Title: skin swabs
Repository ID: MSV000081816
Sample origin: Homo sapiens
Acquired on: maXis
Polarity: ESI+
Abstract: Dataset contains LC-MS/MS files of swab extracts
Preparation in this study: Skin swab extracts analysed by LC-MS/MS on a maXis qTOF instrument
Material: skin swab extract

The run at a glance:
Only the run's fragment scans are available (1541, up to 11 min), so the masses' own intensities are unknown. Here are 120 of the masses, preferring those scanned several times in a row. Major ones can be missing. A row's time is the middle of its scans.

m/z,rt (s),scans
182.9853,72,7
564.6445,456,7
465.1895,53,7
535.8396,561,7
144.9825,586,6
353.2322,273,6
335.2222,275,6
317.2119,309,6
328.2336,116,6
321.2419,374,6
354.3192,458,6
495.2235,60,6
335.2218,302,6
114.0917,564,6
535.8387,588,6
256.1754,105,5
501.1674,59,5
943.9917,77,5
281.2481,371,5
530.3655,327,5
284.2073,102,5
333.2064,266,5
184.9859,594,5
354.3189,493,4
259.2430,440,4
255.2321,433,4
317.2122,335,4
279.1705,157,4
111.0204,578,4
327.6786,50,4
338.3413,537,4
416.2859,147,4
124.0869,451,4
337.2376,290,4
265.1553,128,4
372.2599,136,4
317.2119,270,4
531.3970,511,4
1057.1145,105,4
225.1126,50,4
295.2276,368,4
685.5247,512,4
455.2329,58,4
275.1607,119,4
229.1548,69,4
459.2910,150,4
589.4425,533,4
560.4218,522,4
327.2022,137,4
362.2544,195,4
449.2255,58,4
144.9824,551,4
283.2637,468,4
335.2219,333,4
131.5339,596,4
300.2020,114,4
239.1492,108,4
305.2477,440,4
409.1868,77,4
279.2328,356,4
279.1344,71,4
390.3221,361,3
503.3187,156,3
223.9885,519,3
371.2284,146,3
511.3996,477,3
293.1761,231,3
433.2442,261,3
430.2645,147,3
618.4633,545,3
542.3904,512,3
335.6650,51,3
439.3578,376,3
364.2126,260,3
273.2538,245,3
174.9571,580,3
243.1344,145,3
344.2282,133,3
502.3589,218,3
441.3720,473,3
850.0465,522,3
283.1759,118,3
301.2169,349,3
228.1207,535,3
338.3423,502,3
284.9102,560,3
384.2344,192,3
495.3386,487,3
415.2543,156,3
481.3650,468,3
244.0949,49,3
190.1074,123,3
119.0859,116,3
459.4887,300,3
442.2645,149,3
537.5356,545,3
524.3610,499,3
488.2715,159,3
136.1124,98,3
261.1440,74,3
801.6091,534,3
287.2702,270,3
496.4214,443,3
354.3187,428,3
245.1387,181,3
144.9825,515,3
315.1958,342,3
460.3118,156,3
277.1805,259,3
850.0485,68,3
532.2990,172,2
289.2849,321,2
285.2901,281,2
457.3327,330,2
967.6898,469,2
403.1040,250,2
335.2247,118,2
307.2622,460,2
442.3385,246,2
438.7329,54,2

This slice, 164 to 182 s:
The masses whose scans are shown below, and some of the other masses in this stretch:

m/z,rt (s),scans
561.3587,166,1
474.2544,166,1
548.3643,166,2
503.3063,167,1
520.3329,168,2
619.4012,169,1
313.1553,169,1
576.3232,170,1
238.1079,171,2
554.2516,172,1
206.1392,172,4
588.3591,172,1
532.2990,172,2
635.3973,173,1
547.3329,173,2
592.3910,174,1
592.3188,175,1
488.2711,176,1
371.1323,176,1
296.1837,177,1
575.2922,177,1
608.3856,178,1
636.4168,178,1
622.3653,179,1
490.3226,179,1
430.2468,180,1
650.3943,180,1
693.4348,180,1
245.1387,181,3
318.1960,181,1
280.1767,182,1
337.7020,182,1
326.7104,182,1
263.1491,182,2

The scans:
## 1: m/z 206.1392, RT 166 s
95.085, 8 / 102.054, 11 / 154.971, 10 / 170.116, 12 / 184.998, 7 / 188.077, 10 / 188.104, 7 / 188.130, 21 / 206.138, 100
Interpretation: Likely formula C9H19NO4 ([M+H]+, ion C9H20NO4+). (p = 0.91).
Peak assignments: m/z 206.138 precursor; m/z 188.130 C9H18NO3+ loss of H2O; m/z 170.116 C9H16NO2+ loss of 2 H2O; m/z 102.054 C4H8NO2+; m/z 95.085 C7H11+

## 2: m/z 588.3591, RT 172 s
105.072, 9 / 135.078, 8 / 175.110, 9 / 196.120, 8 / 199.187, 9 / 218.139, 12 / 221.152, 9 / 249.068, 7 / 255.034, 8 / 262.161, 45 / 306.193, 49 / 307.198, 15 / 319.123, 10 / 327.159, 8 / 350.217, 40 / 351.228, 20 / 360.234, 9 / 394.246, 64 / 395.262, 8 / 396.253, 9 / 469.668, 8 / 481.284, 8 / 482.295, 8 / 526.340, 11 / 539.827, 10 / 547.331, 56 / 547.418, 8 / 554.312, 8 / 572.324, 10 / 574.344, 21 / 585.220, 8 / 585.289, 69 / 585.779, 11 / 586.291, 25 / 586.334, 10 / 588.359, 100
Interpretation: Ion formula probably C26H54NO13+. Another ion of the same compound would help confirm this. (p = 0.74).
Peak assignments: m/z 588.359 precursor; m/z 574.344 C25H52NO13+ loss of CH2; m/z 572.324 C25H50NO13+ loss of CH4; m/z 554.312 C25H48NO12+; m/z 547.331 C24H51O13+ loss of C2H3N; m/z 482.295 C22H44NO10+; m/z 395.262 C19H39O8+; m/z 394.246 C18H36NO8+; m/z 350.217 C16H32NO7+; m/z 319.123 C10H23O11+; m/z 306.193 C14H28NO6+; m/z 262.161 C19H20N+; m/z 255.034 C7H11O10+; m/z 221.152 C14H21O2+; m/z 218.139 C10H20NO4+; m/z 196.120 C7H18NO5+; m/z 175.110 C12H15O+; m/z 105.072 C8H9+

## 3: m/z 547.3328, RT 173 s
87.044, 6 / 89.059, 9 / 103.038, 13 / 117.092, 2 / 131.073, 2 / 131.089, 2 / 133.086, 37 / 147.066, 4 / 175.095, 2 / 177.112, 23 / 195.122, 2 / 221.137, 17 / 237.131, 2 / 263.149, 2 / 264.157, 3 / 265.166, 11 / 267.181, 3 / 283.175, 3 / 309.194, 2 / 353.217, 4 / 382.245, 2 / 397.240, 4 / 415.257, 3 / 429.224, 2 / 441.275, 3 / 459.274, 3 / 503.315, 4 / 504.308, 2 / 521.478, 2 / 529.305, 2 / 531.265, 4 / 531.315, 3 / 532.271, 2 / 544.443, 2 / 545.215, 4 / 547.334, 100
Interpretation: The ion is C24H51O13+. (p = 0.95). Likely class: Organooxygen compounds.
Peak assignments: m/z 547.334 precursor; m/z 415.257 C18H39O10+; m/z 397.240 C18H37O9+; m/z 353.217 C16H33O8+; m/z 309.194 C14H29O7+; m/z 283.175 C12H27O7+; m/z 267.181 C12H27O6+; m/z 265.166 C12H25O6+; m/z 263.149 C12H23O6+; m/z 221.137 C10H21O5+; m/z 195.122 C8H19O5+; m/z 177.112 C8H17O4+; m/z 175.095 C8H15O4+; m/z 147.066 C6H11O4+; m/z 133.086 C6H13O3+; m/z 117.092 C6H13O2+; m/z 103.038 C4H7O3+; m/z 89.059 C4H9O2+; m/z 87.044 C4H7O2+

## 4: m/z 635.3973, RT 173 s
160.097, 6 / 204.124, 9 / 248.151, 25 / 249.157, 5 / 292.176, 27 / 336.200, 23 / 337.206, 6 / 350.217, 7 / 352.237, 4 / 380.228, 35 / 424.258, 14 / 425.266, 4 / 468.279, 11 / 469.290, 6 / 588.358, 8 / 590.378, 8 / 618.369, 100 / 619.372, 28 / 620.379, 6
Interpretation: Tentative formulas, best first: C33H55N4O8+, score 0.25. Losses from the precursor: NH3 to 618.369.

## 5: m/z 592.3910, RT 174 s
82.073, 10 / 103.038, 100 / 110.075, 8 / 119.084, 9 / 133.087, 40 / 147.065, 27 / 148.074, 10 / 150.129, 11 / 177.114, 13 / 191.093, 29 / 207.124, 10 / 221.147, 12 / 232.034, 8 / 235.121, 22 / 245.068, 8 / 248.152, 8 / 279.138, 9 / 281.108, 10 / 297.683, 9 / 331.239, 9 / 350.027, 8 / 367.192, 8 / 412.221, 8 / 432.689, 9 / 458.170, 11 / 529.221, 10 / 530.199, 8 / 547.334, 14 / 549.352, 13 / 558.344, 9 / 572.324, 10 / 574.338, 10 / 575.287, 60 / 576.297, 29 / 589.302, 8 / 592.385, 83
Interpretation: Ion formula probably C26H58NO13+. This scan alone may not settle the call. (p = 0.80).
Peak assignments: m/z 592.385 precursor; m/z 558.344 C25H52NO12+; m/z 547.334 C24H51O13+ loss of C2H7N; m/z 279.138 C19H19O2+; m/z 248.152 C11H22NO5+; m/z 245.068 C10H13O7+; m/z 207.124 C9H19O5+; m/z 191.093 C8H15O5+; m/z 177.114 C8H17O4+; m/z 150.129 C10H16N+; m/z 147.065 C6H11O4+; m/z 133.087 C6H13O3+; m/z 119.084 C9H11+; m/z 103.038 C4H7O3+

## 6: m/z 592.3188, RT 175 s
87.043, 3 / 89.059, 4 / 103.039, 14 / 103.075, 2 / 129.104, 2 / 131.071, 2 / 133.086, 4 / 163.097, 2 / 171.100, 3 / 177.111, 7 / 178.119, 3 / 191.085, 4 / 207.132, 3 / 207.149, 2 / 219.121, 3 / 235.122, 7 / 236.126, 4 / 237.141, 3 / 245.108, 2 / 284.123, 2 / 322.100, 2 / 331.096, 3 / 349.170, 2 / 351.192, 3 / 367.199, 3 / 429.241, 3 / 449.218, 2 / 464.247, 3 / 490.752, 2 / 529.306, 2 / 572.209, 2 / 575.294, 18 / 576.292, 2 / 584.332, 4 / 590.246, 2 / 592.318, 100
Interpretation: Tentative formulas, best first: C30H46N3O9+, score 0.21; C28H51NO10P+, score 0.09. Losses from the precursor: NH3 to 575.294. Fragments with one fitting formula: 129.104 C6H13N2O+, 89.059 C4H9O2+, 87.043 C4H7O2+.

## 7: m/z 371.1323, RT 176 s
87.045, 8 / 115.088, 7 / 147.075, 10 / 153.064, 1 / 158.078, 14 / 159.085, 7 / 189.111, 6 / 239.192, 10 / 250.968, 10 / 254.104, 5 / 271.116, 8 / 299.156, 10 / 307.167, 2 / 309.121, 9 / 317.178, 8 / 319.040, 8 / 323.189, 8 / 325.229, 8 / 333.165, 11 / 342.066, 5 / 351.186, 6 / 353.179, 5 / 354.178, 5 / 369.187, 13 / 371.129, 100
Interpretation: Fragments with one fitting formula: 147.075 C5H11N2O3+, 115.088 C5H11N2O+, 87.045 C4H7O2+.

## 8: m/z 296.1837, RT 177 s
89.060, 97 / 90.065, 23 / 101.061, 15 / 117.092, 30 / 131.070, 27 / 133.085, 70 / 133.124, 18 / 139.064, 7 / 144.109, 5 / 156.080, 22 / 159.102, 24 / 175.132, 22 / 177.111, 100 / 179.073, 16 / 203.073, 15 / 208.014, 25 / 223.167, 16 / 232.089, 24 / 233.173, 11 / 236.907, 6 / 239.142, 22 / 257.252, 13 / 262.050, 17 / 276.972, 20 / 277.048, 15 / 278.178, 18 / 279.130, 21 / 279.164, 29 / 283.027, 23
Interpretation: Tentative formulas, best first: C16H26NO4+, score 0.24. Fragments with one fitting formula: 133.124 C7H17O2+, 89.060 C4H9O2+.

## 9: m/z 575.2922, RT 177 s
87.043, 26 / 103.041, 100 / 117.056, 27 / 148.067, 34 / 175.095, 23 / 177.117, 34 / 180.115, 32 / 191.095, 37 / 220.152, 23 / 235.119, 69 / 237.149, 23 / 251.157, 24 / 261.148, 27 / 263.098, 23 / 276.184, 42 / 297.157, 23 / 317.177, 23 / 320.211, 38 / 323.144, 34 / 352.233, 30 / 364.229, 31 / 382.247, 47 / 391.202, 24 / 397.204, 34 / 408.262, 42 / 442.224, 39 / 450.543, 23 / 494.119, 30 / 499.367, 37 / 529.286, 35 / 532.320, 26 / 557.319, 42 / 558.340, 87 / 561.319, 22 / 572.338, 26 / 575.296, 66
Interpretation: Losses from the precursor: CH2O2 to 529.286. Fragments with one fitting formula: 87.043 C4H7O2+.

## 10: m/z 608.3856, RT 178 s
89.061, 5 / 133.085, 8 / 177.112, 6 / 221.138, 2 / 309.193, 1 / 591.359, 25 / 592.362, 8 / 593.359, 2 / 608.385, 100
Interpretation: [M+NH4]+ of C26H54O14, probably HO-PEG13-OH, OCCOCCOCCOCCOCCOCCOCCOCCOCCOCCOCCOCCOCCO. (p = 0.83).
Structure candidates for C26H54O14 [M+NH4]+, most likely first: HO-PEG13-OH, OCCOCCOCCOCCOCCOCCOCCOCCOCCOCCOCCOCCOCCO (0.83); something else (0.17)
Peak assignments: m/z 608.385 precursor; m/z 591.359 C26H55O14+ loss of NH3; m/z 309.193 C14H29O7+ (*CCOCCOCCOCCOCCOCCOCCO); m/z 221.138 C10H21O5+ (*CCOCCOCCOCCOCCO); m/z 177.112 C8H17O4+ (*CCOCCOCCOCCO); m/z 133.085 C6H13O3+ (*CCOCCOCCO); m/z 89.061 C4H9O2+ (*CCOCCO)

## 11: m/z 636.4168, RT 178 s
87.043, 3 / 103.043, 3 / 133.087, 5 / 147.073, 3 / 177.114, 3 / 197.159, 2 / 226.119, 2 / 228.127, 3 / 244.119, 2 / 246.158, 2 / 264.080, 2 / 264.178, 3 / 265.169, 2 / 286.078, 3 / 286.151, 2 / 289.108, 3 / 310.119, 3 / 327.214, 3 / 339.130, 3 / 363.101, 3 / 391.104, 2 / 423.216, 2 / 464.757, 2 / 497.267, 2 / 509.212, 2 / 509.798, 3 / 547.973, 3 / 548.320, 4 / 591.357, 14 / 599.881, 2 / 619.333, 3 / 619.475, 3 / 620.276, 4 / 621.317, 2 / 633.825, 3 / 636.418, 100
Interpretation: Losses from the precursor: C2H7N to 591.357. Fragments with one fitting formula: 87.043 C4H7O2+.

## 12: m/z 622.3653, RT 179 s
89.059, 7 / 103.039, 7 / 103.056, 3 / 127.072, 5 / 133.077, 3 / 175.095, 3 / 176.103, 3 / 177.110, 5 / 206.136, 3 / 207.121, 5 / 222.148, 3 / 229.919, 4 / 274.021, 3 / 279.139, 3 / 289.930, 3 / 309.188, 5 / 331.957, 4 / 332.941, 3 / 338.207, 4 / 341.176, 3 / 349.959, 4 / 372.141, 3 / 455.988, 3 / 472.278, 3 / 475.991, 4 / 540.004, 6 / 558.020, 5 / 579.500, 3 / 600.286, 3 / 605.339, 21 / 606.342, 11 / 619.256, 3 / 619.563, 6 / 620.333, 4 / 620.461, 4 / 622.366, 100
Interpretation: Losses from the precursor: NH3 to 605.339. Fragments with one fitting formula: 89.059 C4H9O2+.

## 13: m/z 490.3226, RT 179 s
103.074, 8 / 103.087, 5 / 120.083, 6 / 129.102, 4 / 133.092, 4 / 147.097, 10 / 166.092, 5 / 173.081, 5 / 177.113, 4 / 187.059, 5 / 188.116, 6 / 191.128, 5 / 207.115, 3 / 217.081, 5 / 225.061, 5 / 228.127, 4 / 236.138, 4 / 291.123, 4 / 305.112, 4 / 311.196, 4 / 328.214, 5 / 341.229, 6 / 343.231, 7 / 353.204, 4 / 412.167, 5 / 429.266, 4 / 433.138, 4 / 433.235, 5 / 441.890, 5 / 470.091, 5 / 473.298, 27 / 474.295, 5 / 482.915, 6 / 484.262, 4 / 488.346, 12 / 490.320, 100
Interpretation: Losses from the precursor: NH3 to 473.298. Fragments with one fitting formula: 103.087 C4H11N2O+.

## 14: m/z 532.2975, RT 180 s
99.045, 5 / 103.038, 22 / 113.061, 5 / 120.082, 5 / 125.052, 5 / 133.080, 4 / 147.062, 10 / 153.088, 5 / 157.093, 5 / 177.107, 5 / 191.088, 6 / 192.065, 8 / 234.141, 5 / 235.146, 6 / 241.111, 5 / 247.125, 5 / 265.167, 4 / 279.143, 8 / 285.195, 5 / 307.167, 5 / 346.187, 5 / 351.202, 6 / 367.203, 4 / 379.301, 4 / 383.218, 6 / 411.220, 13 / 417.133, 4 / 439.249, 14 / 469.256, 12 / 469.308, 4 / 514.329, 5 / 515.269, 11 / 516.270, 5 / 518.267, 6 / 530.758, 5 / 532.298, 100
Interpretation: Losses from the precursor: NH3 to 515.269. Fragments with one fitting formula: 103.038 C4H7O3+.

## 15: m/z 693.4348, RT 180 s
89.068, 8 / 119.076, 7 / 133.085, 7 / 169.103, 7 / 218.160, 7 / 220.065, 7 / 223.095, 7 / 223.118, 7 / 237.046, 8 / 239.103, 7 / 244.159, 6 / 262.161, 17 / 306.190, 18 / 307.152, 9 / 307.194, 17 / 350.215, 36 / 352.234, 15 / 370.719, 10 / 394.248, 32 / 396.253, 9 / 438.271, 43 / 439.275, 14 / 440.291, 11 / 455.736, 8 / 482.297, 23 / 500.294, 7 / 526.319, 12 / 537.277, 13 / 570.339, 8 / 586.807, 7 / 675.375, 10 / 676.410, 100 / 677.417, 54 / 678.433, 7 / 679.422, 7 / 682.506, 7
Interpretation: Ion formula probably C30H65N2O15+. Another ion of the same compound would help confirm this. (p = 0.61).
Peak assignments: m/z 676.410 C30H62NO15+ loss of NH3; m/z 537.277 C21H45O15+; m/z 352.234 C16H34NO7+; m/z 306.190 C14H28NO6+; m/z 262.161 C19H20N+; m/z 239.103 C11H15N2O4+; m/z 223.118 C9H19O6+; m/z 169.103 C13H13+; m/z 133.085 C6H13O3+

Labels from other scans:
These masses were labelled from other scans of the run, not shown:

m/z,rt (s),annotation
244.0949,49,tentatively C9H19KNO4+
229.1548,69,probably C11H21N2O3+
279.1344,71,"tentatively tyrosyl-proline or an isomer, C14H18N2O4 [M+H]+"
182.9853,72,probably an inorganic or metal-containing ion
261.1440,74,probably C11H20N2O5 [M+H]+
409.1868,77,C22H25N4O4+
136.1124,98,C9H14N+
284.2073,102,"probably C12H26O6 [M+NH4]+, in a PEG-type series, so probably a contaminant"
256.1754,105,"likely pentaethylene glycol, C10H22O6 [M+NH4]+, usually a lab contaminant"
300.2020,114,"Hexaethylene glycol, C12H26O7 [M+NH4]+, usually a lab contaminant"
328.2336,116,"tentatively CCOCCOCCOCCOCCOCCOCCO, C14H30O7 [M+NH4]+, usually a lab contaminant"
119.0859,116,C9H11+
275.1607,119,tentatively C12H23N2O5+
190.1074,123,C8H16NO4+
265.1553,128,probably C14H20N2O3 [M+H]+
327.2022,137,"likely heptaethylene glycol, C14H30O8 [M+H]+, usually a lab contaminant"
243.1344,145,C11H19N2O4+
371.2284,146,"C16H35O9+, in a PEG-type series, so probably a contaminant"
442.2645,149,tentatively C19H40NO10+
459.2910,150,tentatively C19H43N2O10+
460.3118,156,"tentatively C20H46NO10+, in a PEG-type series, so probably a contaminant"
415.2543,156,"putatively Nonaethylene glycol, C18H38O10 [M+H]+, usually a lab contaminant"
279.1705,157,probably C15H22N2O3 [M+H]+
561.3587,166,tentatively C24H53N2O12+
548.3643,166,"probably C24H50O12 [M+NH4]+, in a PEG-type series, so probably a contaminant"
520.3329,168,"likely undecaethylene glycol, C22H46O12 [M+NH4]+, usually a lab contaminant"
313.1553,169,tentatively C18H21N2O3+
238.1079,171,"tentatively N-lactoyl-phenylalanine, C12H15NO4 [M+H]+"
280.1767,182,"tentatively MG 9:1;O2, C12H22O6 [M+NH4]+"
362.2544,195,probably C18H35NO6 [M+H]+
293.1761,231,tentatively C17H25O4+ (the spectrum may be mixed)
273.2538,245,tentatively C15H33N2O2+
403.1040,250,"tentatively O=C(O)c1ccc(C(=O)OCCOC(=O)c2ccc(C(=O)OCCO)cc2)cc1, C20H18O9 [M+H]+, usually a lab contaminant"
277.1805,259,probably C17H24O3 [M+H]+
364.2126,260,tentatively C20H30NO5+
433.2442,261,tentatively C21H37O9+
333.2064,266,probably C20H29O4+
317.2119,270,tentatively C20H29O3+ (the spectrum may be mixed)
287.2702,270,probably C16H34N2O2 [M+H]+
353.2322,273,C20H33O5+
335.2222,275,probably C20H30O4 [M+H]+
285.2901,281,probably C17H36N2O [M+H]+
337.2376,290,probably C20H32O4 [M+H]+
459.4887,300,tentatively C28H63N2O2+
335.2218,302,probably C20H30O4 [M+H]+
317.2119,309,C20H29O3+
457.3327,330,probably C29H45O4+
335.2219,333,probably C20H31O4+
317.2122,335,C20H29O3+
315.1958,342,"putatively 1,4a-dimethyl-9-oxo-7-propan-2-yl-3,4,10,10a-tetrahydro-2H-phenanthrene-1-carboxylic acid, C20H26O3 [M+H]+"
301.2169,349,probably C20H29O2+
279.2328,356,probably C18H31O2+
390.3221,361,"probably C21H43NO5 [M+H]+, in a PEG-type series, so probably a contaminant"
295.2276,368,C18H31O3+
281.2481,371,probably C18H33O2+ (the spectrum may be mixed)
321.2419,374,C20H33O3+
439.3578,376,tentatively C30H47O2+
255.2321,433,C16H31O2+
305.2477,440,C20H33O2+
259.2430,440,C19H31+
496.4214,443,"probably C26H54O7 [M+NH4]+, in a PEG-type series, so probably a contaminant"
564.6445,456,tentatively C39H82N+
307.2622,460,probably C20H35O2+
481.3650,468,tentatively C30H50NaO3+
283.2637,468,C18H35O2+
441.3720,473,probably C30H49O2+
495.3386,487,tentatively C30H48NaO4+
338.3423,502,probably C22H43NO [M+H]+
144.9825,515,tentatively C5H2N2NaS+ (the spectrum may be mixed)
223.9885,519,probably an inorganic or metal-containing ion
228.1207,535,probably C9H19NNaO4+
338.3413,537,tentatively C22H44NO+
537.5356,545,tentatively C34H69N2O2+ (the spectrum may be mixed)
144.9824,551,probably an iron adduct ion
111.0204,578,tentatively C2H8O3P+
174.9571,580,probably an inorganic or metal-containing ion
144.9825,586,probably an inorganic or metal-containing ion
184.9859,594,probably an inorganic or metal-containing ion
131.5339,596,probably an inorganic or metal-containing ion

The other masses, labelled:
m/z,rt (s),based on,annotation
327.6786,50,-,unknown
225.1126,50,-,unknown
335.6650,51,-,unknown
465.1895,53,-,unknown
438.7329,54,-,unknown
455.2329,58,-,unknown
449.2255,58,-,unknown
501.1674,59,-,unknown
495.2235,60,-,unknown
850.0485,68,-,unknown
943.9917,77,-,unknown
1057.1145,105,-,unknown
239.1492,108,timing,"probably [M+H]+ of the molecule that gives 256.1754 (likely pentaethylene glycol), usually a lab contaminant"
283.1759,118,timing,"probably [M+H]+ of the molecule that gives 300.2020 (Hexaethylene glycol), usually a lab contaminant"
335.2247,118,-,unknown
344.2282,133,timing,"probably [M+NH4]+ of the molecule that gives 327.2022 (likely heptaethylene glycol), usually a lab contaminant"
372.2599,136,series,"likely an ethoxylated polymer, in a series with steps of C2H4O"
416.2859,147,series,"likely an ethoxylated polymer, in a series with steps of C2H4O"
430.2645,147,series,"likely an ethoxylated polymer, in a series with steps of C2H4O"
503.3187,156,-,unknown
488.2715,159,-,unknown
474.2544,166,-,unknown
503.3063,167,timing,"probably [M+H]+ of the molecule that gives 520.3329 (likely undecaethylene glycol), usually a lab contaminant"
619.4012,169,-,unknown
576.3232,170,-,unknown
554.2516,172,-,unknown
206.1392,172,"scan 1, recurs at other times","probably C9H19NO4 [M+H]+ (perhaps background, or a peak's tail)"
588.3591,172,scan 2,tentatively C26H54NO13+
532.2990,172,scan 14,unknown
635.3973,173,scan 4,unknown
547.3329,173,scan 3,"C24H51O13+, in a PEG-type series, so probably a contaminant"
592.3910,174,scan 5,"tentatively C26H58NO13+, in a PEG-type series, so probably a contaminant"
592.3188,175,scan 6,unknown
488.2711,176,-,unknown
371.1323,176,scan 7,unknown
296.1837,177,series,"likely an ethoxylated polymer, in a series with steps of C2H4O"
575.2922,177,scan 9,unknown
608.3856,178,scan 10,"likely HO-PEG13-OH, C26H54O14 [M+NH4]+, usually a lab contaminant"
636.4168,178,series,"likely an ethoxylated polymer, in a series with steps of C2H4O"
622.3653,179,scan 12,unknown
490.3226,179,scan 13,unknown
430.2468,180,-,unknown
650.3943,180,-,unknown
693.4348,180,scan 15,tentatively C30H65N2O15+
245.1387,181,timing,probably [M+H-H2O]+ of the molecule that gives 280.1767 (tentatively MG 9:1;O2)
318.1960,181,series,"likely an ethoxylated polymer, in a series with steps of C2H4O"
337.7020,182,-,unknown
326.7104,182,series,"likely an ethoxylated polymer, in a series with steps of C2H4O"
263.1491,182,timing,probably [M+H]+ of the molecule that gives 280.1767 (tentatively MG 9:1;O2)
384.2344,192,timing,probably [M+Na]+ of the molecule that gives 362.2544 (C18H35NO6)
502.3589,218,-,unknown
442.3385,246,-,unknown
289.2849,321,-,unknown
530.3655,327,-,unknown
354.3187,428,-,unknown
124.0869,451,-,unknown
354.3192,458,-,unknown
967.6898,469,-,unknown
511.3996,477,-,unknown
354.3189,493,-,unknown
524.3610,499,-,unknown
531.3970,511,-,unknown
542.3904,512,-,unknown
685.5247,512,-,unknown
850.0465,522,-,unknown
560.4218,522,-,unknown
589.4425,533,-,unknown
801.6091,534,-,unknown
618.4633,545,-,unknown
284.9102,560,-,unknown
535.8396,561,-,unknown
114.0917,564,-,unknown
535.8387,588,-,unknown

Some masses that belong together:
- At 105 s, 2 masses probably come from one molecule, likely pentaethylene glycol (C10H22O6), usually a lab contaminant: 256.1754 [M+NH4]+ and 239.1492 [M+H]+.
- At 114 s, 2 masses probably come from one molecule, Hexaethylene glycol (C12H26O7), usually a lab contaminant: 300.2020 [M+NH4]+ and 283.1759 [M+H]+.
- At 137 s, 2 masses probably come from one molecule, likely heptaethylene glycol (C14H30O8), usually a lab contaminant: 327.2022 [M+H]+ and 344.2282 [M+NH4]+.
- At 168 s, 2 masses probably come from one molecule, likely undecaethylene glycol (C22H46O12), usually a lab contaminant: 520.3329 [M+NH4]+ and 503.3063 [M+H]+.
- At 182 s, 3 masses probably come from one molecule, tentatively MG 9:1;O2 (C12H22O6): 280.1767 [M+NH4]+, 263.1491 [M+H]+ and 245.1387 [M+H-H2O]+.
- At 195 s, 2 masses probably come from one molecule, C18H35NO6: 362.2544 [M+H]+ and 384.2344 [M+Na]+.